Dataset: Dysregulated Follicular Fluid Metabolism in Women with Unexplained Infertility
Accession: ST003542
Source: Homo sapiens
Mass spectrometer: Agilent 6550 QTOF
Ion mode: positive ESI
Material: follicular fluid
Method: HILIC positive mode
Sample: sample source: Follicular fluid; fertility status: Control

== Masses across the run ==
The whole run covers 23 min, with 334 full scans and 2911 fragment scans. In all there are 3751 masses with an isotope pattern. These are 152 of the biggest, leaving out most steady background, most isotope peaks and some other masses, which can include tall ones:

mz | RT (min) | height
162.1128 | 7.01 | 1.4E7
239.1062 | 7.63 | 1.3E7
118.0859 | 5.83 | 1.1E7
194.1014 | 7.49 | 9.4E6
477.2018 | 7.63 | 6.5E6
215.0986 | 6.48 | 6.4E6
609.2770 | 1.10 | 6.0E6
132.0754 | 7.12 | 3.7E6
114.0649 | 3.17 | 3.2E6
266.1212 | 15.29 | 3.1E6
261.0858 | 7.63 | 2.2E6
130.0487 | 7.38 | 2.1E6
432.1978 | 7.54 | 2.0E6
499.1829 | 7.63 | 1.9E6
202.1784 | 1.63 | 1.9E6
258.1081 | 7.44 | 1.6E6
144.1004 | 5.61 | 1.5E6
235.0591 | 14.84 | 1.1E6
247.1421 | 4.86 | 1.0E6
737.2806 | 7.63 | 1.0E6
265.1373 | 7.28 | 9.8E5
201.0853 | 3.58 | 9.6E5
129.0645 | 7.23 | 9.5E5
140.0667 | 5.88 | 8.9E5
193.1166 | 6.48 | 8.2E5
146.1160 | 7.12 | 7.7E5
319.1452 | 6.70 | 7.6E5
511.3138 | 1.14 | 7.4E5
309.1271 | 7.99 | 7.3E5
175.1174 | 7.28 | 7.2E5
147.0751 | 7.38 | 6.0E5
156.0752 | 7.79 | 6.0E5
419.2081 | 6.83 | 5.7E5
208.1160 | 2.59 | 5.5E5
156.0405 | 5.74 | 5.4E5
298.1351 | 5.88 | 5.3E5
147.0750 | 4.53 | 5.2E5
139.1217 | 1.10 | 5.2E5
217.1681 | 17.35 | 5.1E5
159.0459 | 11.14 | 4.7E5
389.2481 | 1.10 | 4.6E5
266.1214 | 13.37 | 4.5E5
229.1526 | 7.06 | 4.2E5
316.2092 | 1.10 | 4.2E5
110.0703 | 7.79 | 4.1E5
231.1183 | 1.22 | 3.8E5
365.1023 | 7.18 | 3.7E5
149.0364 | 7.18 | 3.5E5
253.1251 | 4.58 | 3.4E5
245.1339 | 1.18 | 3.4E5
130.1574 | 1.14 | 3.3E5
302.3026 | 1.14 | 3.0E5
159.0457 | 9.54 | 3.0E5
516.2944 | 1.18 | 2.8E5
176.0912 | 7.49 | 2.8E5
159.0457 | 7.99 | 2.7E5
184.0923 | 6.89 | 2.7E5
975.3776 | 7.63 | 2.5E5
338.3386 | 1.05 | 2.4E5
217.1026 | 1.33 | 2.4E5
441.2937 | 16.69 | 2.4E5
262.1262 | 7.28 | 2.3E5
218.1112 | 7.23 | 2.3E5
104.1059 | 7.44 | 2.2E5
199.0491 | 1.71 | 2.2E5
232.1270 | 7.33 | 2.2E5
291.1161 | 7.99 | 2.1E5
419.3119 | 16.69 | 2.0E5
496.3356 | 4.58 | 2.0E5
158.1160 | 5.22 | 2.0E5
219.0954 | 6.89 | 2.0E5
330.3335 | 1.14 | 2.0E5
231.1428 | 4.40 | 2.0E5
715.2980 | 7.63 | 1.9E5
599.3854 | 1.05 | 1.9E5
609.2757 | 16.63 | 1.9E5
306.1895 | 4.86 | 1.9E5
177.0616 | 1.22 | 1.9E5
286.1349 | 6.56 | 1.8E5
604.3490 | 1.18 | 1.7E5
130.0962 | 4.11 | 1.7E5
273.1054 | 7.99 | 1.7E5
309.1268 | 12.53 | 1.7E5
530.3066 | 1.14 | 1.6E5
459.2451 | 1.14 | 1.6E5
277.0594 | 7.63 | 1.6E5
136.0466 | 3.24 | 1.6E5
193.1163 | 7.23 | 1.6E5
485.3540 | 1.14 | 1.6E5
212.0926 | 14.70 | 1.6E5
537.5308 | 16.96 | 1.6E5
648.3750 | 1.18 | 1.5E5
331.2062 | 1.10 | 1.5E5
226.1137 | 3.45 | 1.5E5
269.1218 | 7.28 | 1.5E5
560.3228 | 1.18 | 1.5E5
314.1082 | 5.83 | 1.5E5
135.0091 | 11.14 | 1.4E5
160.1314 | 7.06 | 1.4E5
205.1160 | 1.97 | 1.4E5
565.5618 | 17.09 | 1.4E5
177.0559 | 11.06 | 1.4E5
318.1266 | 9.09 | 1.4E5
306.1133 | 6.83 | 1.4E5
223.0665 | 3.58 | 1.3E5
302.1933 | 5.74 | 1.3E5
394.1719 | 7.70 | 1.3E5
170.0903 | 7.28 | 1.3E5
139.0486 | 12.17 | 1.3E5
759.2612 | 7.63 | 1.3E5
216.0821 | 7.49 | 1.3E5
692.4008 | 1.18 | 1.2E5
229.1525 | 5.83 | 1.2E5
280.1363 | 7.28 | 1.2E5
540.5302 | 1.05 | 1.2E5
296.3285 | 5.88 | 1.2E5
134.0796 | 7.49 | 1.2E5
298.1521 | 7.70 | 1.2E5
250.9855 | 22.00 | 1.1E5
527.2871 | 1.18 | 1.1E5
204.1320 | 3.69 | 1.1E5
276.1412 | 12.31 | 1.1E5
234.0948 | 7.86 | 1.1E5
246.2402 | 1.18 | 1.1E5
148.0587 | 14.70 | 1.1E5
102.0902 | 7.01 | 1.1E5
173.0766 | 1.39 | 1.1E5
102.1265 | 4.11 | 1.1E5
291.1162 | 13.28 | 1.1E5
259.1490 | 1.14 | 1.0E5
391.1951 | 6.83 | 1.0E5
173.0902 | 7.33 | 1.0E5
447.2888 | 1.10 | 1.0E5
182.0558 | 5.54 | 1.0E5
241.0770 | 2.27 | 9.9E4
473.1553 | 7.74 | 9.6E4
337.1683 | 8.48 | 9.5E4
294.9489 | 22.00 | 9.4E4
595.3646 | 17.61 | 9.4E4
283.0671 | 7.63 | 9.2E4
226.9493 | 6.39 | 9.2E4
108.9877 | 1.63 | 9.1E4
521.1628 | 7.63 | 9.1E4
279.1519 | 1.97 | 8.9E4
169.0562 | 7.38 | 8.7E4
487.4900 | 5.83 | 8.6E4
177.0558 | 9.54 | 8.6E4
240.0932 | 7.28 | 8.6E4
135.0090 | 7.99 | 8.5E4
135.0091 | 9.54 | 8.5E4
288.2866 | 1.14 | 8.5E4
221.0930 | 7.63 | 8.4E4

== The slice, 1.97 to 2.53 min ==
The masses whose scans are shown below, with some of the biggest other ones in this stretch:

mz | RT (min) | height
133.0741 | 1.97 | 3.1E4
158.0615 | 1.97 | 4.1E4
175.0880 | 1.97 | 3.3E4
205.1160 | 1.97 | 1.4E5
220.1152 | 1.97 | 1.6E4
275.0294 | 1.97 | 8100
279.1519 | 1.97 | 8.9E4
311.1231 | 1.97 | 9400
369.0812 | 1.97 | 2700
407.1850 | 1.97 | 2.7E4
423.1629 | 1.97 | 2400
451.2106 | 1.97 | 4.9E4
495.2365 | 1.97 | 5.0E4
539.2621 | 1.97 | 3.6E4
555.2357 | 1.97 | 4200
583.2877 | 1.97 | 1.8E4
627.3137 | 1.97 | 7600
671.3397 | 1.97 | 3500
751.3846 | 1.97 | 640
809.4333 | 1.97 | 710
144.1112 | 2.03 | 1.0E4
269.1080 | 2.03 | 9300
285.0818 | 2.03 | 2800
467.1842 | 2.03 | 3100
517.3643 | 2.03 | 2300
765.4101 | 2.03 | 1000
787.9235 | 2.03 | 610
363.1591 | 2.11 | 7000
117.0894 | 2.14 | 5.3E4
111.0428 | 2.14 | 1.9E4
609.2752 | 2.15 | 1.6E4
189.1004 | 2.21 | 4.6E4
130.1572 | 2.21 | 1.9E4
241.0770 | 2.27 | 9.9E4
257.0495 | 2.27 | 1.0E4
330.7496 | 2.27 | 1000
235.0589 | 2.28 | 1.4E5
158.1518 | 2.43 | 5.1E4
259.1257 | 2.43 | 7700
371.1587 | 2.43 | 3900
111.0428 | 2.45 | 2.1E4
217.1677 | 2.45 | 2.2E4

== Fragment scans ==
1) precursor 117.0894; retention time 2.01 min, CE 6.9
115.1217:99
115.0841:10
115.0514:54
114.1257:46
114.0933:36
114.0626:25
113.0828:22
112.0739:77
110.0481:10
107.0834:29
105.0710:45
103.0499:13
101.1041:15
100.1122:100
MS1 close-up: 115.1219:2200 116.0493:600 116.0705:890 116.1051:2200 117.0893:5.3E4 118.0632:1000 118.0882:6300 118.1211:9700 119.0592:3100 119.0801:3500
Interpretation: No confident formula. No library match.

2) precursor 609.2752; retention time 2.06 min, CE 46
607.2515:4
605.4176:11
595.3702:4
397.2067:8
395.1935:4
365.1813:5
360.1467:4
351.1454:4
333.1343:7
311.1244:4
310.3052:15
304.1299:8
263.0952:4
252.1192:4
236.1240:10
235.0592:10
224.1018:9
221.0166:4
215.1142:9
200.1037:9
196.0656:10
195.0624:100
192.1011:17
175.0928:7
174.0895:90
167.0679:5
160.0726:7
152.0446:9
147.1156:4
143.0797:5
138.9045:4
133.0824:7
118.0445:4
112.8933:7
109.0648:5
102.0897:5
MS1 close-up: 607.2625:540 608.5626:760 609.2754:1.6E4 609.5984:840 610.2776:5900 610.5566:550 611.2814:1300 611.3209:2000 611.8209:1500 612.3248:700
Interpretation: Composition C33H41N2O9+; not identified further.

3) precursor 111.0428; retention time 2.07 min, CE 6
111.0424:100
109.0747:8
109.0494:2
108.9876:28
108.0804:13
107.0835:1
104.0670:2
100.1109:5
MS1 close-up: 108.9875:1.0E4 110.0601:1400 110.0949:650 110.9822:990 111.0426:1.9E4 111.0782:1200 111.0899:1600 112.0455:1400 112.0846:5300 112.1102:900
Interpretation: Ion formula probably C6H7O2+. May be an in-source fragment.

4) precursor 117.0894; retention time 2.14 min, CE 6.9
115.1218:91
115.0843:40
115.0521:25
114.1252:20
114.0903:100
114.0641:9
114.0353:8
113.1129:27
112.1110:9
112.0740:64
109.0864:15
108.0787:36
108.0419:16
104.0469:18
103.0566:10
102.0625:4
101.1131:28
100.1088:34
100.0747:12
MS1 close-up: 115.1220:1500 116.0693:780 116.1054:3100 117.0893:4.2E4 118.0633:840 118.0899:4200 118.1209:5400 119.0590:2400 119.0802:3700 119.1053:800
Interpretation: No confident formula. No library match.

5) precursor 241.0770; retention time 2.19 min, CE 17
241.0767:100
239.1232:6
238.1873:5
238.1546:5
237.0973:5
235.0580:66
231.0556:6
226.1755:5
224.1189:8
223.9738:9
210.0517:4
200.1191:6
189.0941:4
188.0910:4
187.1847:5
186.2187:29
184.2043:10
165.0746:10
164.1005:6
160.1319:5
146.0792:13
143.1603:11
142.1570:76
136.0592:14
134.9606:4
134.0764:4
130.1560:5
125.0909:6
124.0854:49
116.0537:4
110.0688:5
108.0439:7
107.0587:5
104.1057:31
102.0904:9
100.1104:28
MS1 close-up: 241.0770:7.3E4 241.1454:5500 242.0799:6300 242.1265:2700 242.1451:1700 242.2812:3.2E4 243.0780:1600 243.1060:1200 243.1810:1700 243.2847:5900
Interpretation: Small ions: 146.0792 C6H12NO3+. No confident formula. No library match.

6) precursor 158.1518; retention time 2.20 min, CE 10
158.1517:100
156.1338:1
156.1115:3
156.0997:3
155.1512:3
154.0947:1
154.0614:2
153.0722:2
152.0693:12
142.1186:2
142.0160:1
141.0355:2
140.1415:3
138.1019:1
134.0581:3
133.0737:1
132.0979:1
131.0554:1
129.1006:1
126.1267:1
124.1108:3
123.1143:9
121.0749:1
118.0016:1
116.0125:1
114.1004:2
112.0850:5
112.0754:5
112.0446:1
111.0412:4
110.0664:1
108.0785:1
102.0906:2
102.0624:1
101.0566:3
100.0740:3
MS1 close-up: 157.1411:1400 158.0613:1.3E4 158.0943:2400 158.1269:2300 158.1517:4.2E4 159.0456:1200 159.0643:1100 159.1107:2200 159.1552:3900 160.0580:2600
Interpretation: Ion formula probably C9H20NO+. This scan alone may not settle the call.

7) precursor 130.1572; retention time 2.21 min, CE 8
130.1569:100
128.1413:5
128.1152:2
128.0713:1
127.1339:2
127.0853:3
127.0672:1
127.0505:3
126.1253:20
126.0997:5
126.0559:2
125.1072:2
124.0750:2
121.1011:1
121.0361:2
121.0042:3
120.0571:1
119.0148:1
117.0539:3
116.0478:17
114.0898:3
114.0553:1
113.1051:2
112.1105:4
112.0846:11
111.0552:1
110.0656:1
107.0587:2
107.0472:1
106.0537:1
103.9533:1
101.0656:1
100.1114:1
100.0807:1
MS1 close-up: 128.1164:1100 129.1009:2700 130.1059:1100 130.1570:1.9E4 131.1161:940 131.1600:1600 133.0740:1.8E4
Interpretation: No confident formula. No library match.

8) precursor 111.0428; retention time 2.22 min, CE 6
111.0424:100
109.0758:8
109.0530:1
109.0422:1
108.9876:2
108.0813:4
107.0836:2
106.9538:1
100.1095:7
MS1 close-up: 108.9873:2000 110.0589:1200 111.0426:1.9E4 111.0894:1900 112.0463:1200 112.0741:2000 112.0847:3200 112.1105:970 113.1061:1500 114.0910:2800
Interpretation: Ion formula probably C6H7O2+. May be an in-source fragment.

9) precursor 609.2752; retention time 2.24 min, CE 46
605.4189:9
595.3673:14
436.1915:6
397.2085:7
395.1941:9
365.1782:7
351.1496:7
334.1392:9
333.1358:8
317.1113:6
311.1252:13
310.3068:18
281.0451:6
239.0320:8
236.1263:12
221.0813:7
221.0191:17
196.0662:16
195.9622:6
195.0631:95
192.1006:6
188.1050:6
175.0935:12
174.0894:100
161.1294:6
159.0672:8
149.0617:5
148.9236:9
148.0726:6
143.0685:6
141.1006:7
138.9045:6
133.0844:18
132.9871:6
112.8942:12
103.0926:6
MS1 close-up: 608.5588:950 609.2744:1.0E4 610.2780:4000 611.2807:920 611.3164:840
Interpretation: Likely Reserpine, COC(=O)C1C2CC3c4[nH]c5cc(OC)ccc5c4CCN3CC2CC(OC(=O)c2cc(OC)c(OC)c(OC)c2)C1OC (C33H40N2O9, [M+H]+).
Annotated peaks:
  132.9871 = C2HN2O5+
  141.1006 = C7H13N2O+
  143.0685 = C7H11O3+
  174.0894 = C11H12NO+
  188.1050 = C12H14NO+
  192.1006 = C11H14NO2+
  195.0631 = C10H11O4+ (*C(=O)c1cc(OC)c(OC)c(OC)c1)
  236.1263 = C13H18NO3+
  311.1252 = C19H19O4+
  317.1113 = C16H17N2O5+
  333.1358 = C24H17N2+
  334.1392 = C21H20NO3+
  365.1782 = C16H29O9+
  395.1941 = C23H27N2O4+
  397.2085 = C23H29N2O4+
  436.1915 = C22H30NO8+
Chance of each structure for C33H40N2O9 [M+H]+:
  Reserpine, COC(=O)C1C2CC3c4[nH]c5cc(OC)ccc5c4CCN3CC2CC(OC(=O)c2cc(OC)c(OC)c(OC)c2)C1OC: 0.72
  Methoserpidine, COC(=O)C1C2CC3c4[nH]c5ccc(OC)cc5c4CCN3CC2CC(OC(=O)c2cc(OC)c(OC)c(OC)c2)C1OC: 0.22
  other: 0.06

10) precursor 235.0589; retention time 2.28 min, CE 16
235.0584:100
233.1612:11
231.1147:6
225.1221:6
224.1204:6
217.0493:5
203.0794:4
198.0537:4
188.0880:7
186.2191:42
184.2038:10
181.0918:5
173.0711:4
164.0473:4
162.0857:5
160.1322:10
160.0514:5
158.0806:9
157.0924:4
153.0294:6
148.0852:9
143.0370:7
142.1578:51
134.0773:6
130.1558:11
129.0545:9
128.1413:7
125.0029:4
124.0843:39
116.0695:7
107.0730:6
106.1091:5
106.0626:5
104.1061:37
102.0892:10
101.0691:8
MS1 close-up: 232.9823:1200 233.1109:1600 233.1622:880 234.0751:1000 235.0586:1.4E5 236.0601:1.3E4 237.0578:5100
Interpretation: Small ions: 158.0806 C7H12NO3+, 129.0545 C6H9O3+, 116.0695 C5H10NO2+. No confident formula. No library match.

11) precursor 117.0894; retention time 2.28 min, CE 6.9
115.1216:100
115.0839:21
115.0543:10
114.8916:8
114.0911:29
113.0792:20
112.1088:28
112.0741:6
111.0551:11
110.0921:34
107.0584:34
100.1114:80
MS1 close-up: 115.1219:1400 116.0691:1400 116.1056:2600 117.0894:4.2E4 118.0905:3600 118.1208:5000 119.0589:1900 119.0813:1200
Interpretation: No confident formula. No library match.

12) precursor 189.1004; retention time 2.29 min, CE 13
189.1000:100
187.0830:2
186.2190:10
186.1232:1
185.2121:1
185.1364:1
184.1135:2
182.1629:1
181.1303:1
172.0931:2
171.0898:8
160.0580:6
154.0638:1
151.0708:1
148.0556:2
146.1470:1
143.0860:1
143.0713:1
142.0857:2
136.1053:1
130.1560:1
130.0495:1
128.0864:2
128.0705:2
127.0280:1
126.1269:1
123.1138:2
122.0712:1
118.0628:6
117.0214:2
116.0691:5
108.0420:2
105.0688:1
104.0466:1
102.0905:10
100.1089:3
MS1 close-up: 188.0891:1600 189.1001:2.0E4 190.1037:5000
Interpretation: Ion formula probably C11H13N2O+.

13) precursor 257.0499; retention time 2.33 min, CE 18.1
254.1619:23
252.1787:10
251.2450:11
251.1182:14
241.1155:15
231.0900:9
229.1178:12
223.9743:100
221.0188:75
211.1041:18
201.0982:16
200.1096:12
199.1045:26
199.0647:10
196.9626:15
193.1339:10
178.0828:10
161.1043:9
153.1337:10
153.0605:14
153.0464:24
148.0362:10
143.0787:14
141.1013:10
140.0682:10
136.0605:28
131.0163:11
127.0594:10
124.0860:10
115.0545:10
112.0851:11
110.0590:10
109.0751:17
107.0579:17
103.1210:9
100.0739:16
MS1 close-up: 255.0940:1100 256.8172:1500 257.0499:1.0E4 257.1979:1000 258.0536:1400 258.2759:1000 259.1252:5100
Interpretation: No confident formula. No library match.

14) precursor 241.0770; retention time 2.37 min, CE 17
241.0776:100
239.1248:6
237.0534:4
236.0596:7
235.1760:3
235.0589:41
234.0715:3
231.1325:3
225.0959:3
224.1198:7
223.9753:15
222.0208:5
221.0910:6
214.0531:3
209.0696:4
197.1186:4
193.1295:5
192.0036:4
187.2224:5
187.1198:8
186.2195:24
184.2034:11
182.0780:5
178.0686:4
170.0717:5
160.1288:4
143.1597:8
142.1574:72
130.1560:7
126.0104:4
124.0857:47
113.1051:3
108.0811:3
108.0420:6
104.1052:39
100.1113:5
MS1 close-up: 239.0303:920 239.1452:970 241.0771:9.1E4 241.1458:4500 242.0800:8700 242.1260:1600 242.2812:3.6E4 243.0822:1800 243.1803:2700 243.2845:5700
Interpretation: No confident formula. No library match.

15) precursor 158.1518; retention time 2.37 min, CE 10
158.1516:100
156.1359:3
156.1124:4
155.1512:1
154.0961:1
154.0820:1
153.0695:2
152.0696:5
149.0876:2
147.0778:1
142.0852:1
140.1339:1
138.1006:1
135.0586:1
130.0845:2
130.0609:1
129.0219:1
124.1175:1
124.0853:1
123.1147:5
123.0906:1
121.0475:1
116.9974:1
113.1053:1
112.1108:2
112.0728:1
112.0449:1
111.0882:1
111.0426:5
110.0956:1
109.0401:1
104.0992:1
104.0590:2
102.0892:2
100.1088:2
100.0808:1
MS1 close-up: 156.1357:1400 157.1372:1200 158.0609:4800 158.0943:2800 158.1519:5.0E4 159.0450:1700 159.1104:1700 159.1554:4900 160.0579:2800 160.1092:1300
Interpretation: Mass differences fit H2O + NH3 to 123.1147, C2H6O to 112.1108, C4H8 to 102.0892. Small ions: 112.1108 C7H14N+. No confident formula. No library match.

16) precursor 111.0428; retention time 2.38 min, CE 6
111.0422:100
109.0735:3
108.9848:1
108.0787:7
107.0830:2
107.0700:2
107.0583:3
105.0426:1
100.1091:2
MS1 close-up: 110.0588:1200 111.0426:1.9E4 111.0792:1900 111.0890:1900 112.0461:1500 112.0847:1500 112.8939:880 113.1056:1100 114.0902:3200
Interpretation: Ion formula probably C6H7O2+. May be an in-source fragment.

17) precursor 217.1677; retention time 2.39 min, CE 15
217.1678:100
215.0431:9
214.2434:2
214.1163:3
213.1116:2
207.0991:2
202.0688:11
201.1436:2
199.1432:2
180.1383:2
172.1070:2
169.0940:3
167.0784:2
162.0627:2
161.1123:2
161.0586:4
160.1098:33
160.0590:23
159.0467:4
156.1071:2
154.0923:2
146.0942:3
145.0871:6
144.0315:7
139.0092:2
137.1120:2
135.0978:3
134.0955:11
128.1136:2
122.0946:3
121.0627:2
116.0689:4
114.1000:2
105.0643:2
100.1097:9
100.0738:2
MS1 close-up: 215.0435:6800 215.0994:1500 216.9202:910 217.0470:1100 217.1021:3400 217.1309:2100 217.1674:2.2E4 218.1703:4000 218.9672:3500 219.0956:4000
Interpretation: Small ions: 134.0955 C9H12N+, 122.0946 C8H12N+. No confident formula. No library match.

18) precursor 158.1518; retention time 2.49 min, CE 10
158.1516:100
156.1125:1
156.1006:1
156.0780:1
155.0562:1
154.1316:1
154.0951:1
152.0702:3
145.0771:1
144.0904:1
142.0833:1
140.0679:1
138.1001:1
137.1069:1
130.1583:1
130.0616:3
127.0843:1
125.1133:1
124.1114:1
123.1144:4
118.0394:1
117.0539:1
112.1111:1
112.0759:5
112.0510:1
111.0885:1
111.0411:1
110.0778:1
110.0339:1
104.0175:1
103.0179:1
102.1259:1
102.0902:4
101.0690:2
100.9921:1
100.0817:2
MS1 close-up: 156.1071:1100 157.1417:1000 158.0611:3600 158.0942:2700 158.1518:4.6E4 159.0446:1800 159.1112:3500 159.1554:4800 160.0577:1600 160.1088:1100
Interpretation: Ion formula probably C9H20NO+. The call may need more than this one scan.

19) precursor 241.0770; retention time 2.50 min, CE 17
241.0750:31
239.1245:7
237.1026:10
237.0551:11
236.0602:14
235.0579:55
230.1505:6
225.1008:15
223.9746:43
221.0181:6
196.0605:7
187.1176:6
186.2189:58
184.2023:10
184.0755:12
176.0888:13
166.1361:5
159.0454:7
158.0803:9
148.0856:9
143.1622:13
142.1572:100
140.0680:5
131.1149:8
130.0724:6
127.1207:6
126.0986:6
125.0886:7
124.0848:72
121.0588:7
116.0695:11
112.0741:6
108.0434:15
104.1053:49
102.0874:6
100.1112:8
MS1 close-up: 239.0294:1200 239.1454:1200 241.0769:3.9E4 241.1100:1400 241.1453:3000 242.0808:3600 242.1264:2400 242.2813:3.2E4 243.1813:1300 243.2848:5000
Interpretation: Small ions: 158.0803 C7H12NO3+, 116.0695 C5H10NO2+. No confident formula. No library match.

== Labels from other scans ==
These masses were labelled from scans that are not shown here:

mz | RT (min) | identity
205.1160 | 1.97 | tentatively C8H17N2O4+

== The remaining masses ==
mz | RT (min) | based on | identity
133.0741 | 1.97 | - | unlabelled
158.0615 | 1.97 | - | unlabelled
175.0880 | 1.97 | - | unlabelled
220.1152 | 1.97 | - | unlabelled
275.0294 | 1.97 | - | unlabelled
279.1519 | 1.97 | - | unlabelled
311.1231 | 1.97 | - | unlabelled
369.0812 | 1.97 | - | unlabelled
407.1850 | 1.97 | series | likely an ethoxylated polymer, one of a series 44.026 Da apart in neutral mass
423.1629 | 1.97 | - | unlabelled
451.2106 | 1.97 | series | likely an ethoxylated polymer, one of a series 44.026 Da apart in neutral mass
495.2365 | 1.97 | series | likely an ethoxylated polymer, one of a series 44.026 Da apart in neutral mass
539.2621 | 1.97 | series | likely an ethoxylated polymer, one of a series 44.026 Da apart in neutral mass
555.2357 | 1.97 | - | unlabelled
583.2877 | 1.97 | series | likely an ethoxylated polymer, one of a series 44.026 Da apart in neutral mass
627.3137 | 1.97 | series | likely an ethoxylated polymer, one of a series 44.026 Da apart in neutral mass
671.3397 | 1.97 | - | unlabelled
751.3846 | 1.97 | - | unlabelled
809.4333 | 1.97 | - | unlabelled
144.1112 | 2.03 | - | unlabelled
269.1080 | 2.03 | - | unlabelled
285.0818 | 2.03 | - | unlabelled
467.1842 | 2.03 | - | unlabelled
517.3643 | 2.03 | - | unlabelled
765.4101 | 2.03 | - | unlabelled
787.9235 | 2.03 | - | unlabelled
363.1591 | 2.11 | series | likely an ethoxylated polymer, one of a series 44.026 Da apart in neutral mass
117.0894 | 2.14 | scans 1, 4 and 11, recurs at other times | unlabelled (perhaps background, or a peak's tail)
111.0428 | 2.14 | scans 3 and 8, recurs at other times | tentatively C6H7O2+ (perhaps background, or a peak's tail)
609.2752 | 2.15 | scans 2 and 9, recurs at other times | likely Reserpine, C33H40N2O9 [M+H]+, often an added standard (perhaps background, or a peak's tail)
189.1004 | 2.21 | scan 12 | tentatively C11H13N2O+
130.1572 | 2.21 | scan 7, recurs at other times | unlabelled (perhaps background, or a peak's tail)
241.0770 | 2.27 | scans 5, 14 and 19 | unlabelled
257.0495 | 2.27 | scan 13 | unlabelled
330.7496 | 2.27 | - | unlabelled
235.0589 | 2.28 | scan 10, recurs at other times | unlabelled (perhaps background, or a peak's tail)
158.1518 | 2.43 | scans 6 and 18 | tentatively C9H20NO+
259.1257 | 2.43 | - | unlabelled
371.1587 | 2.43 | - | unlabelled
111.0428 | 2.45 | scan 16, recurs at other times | tentatively C6H7O2+ (perhaps background, or a peak's tail)
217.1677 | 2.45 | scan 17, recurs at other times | unlabelled (perhaps background, or a peak's tail)